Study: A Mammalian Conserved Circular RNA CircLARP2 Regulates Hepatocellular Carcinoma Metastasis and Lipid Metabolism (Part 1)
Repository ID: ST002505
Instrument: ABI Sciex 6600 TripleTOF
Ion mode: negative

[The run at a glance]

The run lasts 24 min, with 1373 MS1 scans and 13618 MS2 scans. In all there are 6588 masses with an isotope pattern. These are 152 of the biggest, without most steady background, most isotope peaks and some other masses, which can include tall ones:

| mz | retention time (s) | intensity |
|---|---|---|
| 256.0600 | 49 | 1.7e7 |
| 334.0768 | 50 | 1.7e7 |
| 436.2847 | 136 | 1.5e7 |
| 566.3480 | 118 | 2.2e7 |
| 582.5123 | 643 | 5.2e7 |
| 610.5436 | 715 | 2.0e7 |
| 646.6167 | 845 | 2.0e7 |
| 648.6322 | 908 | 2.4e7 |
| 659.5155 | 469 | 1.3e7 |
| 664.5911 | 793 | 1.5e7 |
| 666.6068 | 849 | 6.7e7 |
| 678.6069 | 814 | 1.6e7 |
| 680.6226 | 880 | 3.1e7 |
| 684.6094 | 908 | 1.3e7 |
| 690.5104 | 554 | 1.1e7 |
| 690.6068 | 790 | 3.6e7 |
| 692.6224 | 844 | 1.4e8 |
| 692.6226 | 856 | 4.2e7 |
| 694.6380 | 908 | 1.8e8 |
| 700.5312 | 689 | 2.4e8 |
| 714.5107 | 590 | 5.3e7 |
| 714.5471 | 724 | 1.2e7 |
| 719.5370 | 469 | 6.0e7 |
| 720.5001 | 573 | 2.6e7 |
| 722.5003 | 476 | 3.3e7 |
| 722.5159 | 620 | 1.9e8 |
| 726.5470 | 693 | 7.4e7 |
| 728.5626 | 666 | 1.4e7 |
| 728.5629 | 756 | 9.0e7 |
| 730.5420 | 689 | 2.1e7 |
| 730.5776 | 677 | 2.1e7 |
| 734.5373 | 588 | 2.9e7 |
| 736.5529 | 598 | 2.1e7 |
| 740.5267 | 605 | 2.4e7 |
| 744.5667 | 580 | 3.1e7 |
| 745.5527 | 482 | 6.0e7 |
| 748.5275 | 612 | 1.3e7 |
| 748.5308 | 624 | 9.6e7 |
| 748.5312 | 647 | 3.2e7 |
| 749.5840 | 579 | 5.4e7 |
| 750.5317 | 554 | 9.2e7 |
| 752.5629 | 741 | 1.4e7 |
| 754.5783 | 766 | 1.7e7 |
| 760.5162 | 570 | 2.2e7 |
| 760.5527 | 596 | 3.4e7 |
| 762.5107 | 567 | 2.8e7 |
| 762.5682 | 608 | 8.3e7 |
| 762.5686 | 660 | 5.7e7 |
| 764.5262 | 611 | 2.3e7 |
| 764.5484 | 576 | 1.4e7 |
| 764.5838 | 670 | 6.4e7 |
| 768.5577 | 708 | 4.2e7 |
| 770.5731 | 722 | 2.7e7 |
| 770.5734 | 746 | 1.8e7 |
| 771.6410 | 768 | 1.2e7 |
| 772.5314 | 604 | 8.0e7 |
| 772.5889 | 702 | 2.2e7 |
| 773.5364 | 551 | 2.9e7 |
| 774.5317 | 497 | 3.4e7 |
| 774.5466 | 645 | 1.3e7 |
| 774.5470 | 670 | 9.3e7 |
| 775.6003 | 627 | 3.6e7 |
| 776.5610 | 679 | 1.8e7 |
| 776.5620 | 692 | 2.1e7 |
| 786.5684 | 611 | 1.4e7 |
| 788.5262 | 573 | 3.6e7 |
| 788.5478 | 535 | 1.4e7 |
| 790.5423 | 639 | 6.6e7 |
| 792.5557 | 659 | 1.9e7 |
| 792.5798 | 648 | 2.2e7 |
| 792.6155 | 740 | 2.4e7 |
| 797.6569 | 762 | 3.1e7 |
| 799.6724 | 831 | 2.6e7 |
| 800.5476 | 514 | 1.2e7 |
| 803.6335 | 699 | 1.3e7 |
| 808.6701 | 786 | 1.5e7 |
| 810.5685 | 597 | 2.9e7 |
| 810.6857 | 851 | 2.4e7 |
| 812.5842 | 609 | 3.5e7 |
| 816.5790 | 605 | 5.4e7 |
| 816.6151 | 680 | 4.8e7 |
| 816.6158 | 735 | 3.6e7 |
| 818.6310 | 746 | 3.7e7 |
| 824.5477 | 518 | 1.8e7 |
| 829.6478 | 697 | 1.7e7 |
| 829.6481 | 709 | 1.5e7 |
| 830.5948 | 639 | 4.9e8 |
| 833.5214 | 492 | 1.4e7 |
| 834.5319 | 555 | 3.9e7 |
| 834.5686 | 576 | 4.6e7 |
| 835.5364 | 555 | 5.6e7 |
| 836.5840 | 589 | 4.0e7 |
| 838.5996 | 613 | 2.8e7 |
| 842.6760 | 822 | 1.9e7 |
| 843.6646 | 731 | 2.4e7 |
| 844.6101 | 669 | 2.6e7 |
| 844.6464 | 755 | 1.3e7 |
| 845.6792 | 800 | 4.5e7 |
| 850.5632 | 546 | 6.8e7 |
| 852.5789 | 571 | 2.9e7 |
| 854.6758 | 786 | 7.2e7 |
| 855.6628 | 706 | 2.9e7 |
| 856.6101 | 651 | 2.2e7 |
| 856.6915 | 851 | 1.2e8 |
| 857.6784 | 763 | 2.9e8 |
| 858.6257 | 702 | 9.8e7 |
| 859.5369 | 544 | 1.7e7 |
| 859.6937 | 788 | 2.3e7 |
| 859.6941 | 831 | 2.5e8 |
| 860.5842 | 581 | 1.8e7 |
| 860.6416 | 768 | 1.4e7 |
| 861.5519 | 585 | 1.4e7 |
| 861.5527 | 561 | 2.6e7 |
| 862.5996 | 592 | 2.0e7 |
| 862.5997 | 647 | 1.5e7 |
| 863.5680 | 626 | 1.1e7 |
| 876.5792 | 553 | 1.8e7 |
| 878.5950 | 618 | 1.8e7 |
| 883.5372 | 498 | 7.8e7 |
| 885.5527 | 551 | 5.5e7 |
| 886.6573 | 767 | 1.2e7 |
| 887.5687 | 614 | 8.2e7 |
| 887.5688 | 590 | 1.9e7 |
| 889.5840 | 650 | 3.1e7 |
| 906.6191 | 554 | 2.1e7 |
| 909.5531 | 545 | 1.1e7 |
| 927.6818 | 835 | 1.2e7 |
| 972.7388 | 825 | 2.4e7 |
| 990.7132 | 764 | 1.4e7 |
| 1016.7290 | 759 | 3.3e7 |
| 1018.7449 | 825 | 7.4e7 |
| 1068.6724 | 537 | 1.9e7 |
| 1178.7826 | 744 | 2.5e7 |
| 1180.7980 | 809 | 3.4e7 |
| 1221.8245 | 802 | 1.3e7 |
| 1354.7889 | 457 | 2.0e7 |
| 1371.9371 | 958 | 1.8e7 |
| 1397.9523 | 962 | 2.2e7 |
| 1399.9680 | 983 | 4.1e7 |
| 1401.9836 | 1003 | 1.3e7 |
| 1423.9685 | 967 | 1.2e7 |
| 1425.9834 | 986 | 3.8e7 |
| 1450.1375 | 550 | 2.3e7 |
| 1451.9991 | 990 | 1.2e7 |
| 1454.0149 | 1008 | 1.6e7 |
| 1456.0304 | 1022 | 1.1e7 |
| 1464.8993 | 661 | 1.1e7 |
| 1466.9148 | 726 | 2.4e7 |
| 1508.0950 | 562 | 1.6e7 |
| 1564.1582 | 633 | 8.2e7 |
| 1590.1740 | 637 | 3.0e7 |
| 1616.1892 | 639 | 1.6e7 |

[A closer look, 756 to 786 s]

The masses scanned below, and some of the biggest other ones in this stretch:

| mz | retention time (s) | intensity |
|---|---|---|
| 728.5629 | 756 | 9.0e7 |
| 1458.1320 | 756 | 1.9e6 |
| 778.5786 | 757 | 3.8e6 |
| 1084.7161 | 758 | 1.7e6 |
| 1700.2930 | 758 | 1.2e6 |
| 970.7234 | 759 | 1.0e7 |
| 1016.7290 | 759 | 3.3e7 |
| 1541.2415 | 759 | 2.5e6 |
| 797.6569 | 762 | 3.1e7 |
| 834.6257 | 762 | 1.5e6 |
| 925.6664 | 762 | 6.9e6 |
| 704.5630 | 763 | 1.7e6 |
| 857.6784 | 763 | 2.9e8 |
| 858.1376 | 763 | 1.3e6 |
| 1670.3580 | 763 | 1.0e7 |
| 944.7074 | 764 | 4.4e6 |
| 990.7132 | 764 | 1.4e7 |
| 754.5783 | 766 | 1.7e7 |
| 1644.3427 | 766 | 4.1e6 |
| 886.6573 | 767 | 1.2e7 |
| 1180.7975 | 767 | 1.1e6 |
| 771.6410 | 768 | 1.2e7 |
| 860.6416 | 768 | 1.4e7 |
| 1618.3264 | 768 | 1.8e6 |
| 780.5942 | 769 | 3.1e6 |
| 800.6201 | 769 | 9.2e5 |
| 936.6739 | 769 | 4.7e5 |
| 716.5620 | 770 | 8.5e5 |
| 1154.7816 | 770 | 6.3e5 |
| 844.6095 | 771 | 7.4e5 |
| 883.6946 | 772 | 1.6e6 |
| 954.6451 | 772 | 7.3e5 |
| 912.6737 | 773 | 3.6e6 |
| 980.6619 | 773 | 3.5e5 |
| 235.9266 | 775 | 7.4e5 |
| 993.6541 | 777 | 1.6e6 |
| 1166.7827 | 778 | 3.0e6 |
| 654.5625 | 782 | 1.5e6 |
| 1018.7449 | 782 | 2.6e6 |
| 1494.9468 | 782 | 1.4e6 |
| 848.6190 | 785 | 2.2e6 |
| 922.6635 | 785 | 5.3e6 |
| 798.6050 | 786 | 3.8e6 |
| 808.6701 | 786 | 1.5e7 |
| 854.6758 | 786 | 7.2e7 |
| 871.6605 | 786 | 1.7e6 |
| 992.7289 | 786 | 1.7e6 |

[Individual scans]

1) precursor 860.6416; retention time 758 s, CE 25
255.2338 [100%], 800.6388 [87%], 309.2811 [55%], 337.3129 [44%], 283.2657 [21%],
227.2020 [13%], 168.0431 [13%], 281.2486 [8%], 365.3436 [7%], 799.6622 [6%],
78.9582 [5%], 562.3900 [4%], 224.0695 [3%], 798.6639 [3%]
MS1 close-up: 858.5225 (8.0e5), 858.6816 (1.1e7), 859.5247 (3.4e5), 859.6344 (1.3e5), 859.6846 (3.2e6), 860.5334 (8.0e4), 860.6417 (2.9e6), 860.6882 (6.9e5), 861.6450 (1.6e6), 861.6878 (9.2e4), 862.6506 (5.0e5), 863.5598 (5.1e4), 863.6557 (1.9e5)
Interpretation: Ion formula C47H91NO10P-; adduct and structure open. Estimated probability 0.97. Likely class: Glycerophospholipids.
Assigned peaks: m/z 168.0431 C4H11NO4P- | m/z 227.2020 C14H27O2- | m/z 255.2338 C16H31O2- | m/z 281.2486 C18H33O2- | m/z 283.2657 C18H35O2- | m/z 309.2811 C20H37O2- | m/z 337.3129 C22H41O2- | m/z 365.3436 C24H45O2-

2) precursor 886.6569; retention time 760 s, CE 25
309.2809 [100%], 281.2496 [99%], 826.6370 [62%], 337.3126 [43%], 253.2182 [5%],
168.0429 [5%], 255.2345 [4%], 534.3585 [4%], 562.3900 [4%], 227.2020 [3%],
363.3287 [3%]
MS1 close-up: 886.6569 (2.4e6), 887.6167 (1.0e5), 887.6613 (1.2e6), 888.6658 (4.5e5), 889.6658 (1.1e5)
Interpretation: phosphatidylcholine; PC 40:2; C48H92NO8P; [M+HCOO]-.
Assigned peaks: m/z 168.0429 C4H11NO4P- | m/z 253.2182 C16H29O2- | m/z 255.2345 C16H31O2- | m/z 281.2496 C18H33O2- | m/z 309.2809 C20H37O2- | m/z 337.3126 C22H41O2- | m/z 534.3585 C27H53NO7P- | m/z 562.3900 C29H57NO7P- | m/z 826.6370 C47H89NO8P- (loss of C2H4O2)

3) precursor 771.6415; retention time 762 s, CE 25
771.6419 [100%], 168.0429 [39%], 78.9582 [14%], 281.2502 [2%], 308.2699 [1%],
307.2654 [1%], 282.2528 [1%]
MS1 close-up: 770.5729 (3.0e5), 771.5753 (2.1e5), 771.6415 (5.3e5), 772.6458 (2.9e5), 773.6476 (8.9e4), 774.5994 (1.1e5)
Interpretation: Likely formula C44H89N2O6P ([M-H]-, ion C44H88N2O6P-). Estimated probability 0.83. Likely class: Sphingolipids.
Assigned peaks: m/z 168.0429 C4H11NO4P- | m/z 281.2502 C18H33O2- | m/z 771.6419 C44H88N2O6P- precursor

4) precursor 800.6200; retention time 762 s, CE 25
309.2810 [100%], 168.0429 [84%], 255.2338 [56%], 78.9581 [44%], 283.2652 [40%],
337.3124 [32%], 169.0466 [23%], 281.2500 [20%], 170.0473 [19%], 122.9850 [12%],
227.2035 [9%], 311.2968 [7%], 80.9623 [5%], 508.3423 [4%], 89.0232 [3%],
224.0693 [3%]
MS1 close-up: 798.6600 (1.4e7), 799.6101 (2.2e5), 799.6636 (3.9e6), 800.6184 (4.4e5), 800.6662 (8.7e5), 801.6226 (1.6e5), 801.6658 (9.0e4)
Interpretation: [M-H]- of PE 40:1, C45H88NO8P. Estimated probability 0.94.
Assigned peaks: m/z 122.9850 C2H4O4P- | m/z 168.0429 C4H11NO4P- | m/z 255.2338 C16H31O2- | m/z 281.2500 C18H33O2- | m/z 283.2652 C18H35O2- | m/z 309.2810 C20H37O2- | m/z 311.2968 C20H39O2- | m/z 337.3124 C22H41O2-

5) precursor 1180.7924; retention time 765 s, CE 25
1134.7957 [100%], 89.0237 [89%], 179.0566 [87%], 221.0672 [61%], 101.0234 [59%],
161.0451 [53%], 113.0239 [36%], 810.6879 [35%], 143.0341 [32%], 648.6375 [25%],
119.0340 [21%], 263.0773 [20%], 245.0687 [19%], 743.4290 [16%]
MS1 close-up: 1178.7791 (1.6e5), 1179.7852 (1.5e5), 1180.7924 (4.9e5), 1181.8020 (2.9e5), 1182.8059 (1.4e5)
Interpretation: Likely formula C60H111NO18 ([M+HCOO]-, ion C61H112NO20-). What was isolated is the M+2 isotope of that ion. Estimated probability 0.71.

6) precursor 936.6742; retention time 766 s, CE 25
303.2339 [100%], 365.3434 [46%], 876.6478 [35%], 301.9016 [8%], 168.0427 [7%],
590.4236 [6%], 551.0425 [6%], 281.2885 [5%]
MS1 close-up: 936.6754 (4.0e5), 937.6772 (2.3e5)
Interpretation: The fragments point to phosphatidylcholine: PC 20:4_24:1, C52H94NO8P, [M+HCOO]-. Double-bond positions are not determined.
Assigned peaks: m/z 168.0427 C4H11NO4P- | m/z 303.2339 C20H31O2- | m/z 365.3434 C24H45O2-

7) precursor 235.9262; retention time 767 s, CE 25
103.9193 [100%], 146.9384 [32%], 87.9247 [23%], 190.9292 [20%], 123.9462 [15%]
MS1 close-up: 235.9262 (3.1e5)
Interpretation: Likely inorganic or metal-containing ion. Estimated probability 0.80.

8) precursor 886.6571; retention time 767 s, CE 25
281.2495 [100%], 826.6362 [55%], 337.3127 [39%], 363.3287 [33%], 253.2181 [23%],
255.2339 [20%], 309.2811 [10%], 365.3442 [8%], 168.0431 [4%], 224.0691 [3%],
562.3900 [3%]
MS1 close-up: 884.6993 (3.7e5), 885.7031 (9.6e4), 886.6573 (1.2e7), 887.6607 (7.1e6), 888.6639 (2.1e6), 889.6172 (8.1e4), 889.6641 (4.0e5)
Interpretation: phosphatidylcholine; PC 40:2; C48H92NO8P; [M+HCOO]-.
Assigned peaks: m/z 168.0431 C4H11NO4P- | m/z 253.2181 C16H29O2- | m/z 255.2339 C16H31O2- | m/z 281.2495 C18H33O2- | m/z 309.2811 C20H37O2- | m/z 337.3127 C22H41O2- | m/z 363.3287 C24H43O2- | m/z 365.3442 C24H45O2- | m/z 826.6362 C47H89NO8P- (loss of C2H4O2)

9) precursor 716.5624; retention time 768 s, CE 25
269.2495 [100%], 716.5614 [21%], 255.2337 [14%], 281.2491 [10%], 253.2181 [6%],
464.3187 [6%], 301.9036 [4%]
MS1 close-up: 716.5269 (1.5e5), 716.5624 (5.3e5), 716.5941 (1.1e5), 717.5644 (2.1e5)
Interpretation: Likely formula C40H80NO7P ([M-H]-, ion C40H79NO7P-). Estimated probability 0.98. Likely class: Glycerophospholipids.
Assigned peaks: m/z 253.2181 C16H29O2- | m/z 255.2337 C16H31O2- | m/z 269.2495 C17H33O2- | m/z 281.2491 C18H33O2- | m/z 716.5614 C40H79NO7P- precursor

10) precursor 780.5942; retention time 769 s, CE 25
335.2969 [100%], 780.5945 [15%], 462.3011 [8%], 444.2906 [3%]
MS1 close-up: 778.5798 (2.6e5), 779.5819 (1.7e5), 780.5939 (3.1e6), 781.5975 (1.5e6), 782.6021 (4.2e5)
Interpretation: Likely formula C45H84NO7P ([M-H]-, ion C45H83NO7P-). Estimated probability 1.00. Likely class: Glycerophospholipids.
Assigned peaks: m/z 335.2969 C22H39O2- | m/z 462.3011 C23H45NO6P- | m/z 780.5945 C45H83NO7P- precursor

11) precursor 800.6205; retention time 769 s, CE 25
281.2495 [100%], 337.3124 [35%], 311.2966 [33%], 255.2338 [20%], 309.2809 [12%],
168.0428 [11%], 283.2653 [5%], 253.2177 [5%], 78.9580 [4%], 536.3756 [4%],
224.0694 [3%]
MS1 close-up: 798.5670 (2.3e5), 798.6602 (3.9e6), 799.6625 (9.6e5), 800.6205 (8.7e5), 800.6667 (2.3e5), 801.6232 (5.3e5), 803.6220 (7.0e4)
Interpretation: Likely formula C45H88NO8P ([M-H]-, ion C45H87NO8P-). Estimated probability 1.00. Likely class: Glycerophospholipids.
Assigned peaks: m/z 168.0428 C4H11NO4P- | m/z 253.2177 C16H29O2- | m/z 255.2338 C16H31O2- | m/z 281.2495 C18H33O2- | m/z 283.2653 C18H35O2- | m/z 309.2809 C20H37O2- | m/z 311.2966 C20H39O2- | m/z 337.3124 C22H41O2-

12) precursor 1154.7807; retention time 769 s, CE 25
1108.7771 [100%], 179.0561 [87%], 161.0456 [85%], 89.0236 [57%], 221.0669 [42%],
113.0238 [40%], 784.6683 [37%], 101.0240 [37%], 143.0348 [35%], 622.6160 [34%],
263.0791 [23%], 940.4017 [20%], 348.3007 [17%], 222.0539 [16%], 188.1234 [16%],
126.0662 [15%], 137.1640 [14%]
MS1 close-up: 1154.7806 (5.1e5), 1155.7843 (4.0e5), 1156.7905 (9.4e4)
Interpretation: Ion formula C59H112NO20-; adduct and structure open. Estimated probability 0.98. Likely class: Sphingolipids.
Assigned peaks: m/z 101.0240 C4H5O3- | m/z 113.0238 C5H5O3- | m/z 143.0348 C6H7O4- | m/z 161.0456 C6H9O5- | m/z 179.0561 C6H11O6- | m/z 221.0669 C8H13O7- | m/z 222.0539 C11H10O5-• | m/z 784.6683 C46H90NO8- | m/z 1108.7771 C58H110NO18- (loss of CH2O2)

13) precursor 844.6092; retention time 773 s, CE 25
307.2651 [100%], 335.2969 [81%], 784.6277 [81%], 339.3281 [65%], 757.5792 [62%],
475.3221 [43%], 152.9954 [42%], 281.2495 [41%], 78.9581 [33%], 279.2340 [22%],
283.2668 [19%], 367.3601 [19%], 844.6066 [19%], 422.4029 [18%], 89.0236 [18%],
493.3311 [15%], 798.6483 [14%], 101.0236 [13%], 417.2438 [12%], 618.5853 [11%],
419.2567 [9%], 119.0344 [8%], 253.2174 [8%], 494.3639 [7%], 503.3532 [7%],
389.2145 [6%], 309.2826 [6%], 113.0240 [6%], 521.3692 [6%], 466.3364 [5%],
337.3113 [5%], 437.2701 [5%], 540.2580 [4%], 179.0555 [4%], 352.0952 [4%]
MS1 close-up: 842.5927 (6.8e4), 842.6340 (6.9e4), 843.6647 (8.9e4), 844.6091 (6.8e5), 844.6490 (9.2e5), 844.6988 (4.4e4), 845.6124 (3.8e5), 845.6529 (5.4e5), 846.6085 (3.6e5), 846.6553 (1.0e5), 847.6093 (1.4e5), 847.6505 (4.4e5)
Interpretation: Likely formula C46H88NO10P ([M-H]-, ion C46H87NO10P-). Estimated probability 0.97. Likely class: Glycerophospholipids.
Assigned peaks: m/z 113.0240 C5H5O3- | m/z 119.0344 C4H7O4- | m/z 152.9954 C3H6O5P- | m/z 253.2174 C16H29O2- | m/z 279.2340 C18H31O2- | m/z 281.2495 C18H33O2- | m/z 307.2651 C20H35O2- | m/z 335.2969 C22H39O2- | m/z 337.3113 C22H41O2- | m/z 339.3281 C22H43O2- | m/z 367.3601 C24H47O2- | m/z 389.2145 C26H29O3- | m/z 417.2438 C28H33O3- | m/z 422.4029 C27H52NO2- | m/z 437.2701 C28H37O4- | m/z 475.3221 C25H48O6P- | m/z 493.3311 C25H50O7P- | m/z 494.3639 C25H53NO6P- | m/z 503.3532 C27H52O6P- | m/z 618.5853 C40H76NO3- | m/z 757.5792 C43H82O8P- (loss of C3H5NO2) | m/z 844.6066 C46H87NO10P- precursor

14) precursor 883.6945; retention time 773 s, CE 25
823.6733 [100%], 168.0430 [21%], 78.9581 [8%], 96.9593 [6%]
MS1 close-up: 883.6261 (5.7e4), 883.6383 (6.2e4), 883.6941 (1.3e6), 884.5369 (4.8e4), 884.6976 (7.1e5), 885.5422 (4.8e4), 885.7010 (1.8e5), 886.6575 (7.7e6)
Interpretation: Level 3: SM 44:3;O2 | C49H95N2O6P | [M+HCOO]-. Sum composition; the individual chains are not resolved.
Assigned peaks: m/z 168.0430 C4H11NO4P- | m/z 823.6733 C48H92N2O6P- (loss of C2H4O2)

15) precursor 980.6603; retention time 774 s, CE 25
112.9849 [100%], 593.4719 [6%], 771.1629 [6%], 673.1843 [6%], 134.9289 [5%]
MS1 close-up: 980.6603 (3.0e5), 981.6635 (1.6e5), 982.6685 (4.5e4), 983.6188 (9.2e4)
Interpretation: Ion formula probably C52H96NNaO12P-. Another ion of the same compound would help confirm this.

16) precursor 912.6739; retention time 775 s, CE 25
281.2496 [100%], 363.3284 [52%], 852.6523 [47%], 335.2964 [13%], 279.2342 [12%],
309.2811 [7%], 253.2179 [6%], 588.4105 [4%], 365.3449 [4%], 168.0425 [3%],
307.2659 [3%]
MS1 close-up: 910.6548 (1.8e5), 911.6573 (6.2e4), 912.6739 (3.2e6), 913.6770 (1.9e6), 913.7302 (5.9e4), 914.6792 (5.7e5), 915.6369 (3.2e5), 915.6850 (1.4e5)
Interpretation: PC 18:1_24:2, C50H94NO8P, [M+HCOO]-; phosphatidylcholine by its class-specific fragments.
Assigned peaks: m/z 253.2179 C16H29O2- | m/z 279.2342 C18H31O2- | m/z 281.2496 C18H33O2- | m/z 309.2811 C20H37O2- | m/z 335.2964 C22H39O2- | m/z 363.3284 C24H43O2- | m/z 852.6523 C49H91NO8P- (loss of C2H4O2)

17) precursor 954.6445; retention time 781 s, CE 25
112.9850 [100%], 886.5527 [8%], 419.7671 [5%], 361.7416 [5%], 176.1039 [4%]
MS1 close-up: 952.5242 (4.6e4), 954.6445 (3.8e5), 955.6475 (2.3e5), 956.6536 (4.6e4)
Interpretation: Ion formula probably C50H94NNaO12P-. Another ion of the same compound would help confirm this. Estimated probability 0.52.
Assigned peaks: m/z 112.9850 C2H2NaO4-

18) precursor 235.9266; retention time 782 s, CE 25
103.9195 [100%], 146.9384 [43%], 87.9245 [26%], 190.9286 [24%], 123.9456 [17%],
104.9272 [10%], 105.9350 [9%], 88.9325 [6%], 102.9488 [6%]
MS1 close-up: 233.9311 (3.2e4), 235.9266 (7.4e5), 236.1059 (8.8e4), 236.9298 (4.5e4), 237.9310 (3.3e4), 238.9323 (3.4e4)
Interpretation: Likely inorganic or metal-containing ion. Estimated probability 0.80.

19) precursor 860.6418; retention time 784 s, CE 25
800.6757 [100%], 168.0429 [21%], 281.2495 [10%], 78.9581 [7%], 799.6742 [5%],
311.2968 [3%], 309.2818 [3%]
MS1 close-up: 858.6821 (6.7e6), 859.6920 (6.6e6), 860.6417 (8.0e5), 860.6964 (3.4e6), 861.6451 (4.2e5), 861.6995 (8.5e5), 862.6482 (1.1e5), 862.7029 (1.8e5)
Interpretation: Ion formula probably C47H91NO10P-. Some main peaks are unassigned, so the spectrum may be mixed. The spectrum may be mixed.

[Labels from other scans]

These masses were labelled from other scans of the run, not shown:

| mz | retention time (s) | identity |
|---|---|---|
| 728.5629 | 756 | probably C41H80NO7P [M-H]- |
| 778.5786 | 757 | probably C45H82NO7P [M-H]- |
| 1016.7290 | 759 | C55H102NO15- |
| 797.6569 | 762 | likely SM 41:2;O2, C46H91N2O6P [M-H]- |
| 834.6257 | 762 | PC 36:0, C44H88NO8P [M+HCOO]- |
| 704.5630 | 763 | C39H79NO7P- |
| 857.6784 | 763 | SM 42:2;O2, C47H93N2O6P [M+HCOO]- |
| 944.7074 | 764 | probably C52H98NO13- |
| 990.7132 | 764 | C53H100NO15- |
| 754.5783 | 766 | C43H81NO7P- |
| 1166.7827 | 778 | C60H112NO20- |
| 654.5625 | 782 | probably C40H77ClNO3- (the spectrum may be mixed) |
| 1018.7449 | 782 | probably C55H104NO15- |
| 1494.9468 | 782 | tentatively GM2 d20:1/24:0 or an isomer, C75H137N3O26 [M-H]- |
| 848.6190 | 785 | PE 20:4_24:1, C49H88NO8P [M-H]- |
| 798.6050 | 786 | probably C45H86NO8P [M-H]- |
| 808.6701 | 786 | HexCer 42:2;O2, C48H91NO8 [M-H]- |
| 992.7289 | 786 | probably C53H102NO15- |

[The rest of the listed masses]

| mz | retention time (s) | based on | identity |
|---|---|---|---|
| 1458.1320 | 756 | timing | probably [2M-H]- of the molecule that gives 728.5629 (C41H80NO7P) |
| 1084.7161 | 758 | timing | probably [M+HCOO+HCOONa]- of the molecule that gives 1016.7290 (C54H101NO13) |
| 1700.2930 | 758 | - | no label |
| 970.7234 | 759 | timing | probably [M-H]- of the molecule that gives 1016.7290 (C54H101NO13) |
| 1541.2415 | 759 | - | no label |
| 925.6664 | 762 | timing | probably [M+HCOO+HCOONa]- of the molecule that gives 857.6784 (SM 42:2;O2) |
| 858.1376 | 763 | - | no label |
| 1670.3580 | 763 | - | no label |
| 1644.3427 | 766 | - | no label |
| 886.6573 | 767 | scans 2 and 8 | PC 40:2, C48H92NO8P [M+HCOO]- |
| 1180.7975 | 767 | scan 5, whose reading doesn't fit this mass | no label |
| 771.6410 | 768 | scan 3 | probably C44H89N2O6P [M-H]- |
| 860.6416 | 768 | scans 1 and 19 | C47H91NO10P- |
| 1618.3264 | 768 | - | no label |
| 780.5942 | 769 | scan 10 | probably C45H84NO7P [M-H]- |
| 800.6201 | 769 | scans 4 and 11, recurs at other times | PE 40:1, C45H88NO8P [M-H]- (perhaps background, or a peak's tail) |
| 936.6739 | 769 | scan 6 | PC 20:4_24:1, C52H94NO8P [M+HCOO]- |
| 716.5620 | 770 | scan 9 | probably C40H80NO7P [M-H]- |
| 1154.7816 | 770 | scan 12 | C59H112NO20- |
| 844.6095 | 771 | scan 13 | probably C46H88NO10P [M-H]- |
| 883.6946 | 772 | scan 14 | SM 44:3;O2, C49H95N2O6P [M+HCOO]- |
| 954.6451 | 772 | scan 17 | tentatively C50H94NNaO12P- |
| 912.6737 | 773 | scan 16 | PC 18:1_24:2, C50H94NO8P [M+HCOO]- |
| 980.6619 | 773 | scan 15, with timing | probably [M+HCOO+HCOONa]- of the molecule that gives 912.6737 (PC 18:1_24:2) |
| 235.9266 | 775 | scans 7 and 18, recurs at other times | probably an inorganic or metal-containing ion (perhaps background, or a peak's tail) |
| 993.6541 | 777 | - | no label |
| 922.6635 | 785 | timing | probably [M+CF3COO]- of the molecule that gives 808.6701 (HexCer 42:2;O2) |
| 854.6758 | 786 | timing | probably [M+HCOO]- of the molecule that gives 808.6701 (HexCer 42:2;O2) |
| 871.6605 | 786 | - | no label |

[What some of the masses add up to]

- At 756 s, 2 masses probably come from one molecule, C41H80NO7P: 728.5629 [M-H]- and 1458.1320 [2M-H]-.
- At 759 s, 3 masses probably come from one molecule, C54H101NO13: 1016.7290 [M+HCOO]-, 970.7234 [M-H]- and 1084.7161 [M+HCOO+HCOONa]-.
- At 763 s, 2 masses probably come from one molecule, SM 42:2;O2 (C47H93N2O6P): 857.6784 [M+HCOO]- and 925.6664 [M+HCOO+HCOONa]-.
- At 773 s, 2 masses probably come from one molecule, PC 18:1_24:2 (C50H94NO8P): 912.6737 [M+HCOO]- and 980.6619 [M+HCOO+HCOONa]-.
- At 786 s, 3 masses probably come from one molecule, HexCer 42:2;O2 (C48H91NO8): 808.6701 [M-H]-, 854.6758 [M+HCOO]- and 922.6635 [M+CF3COO]-.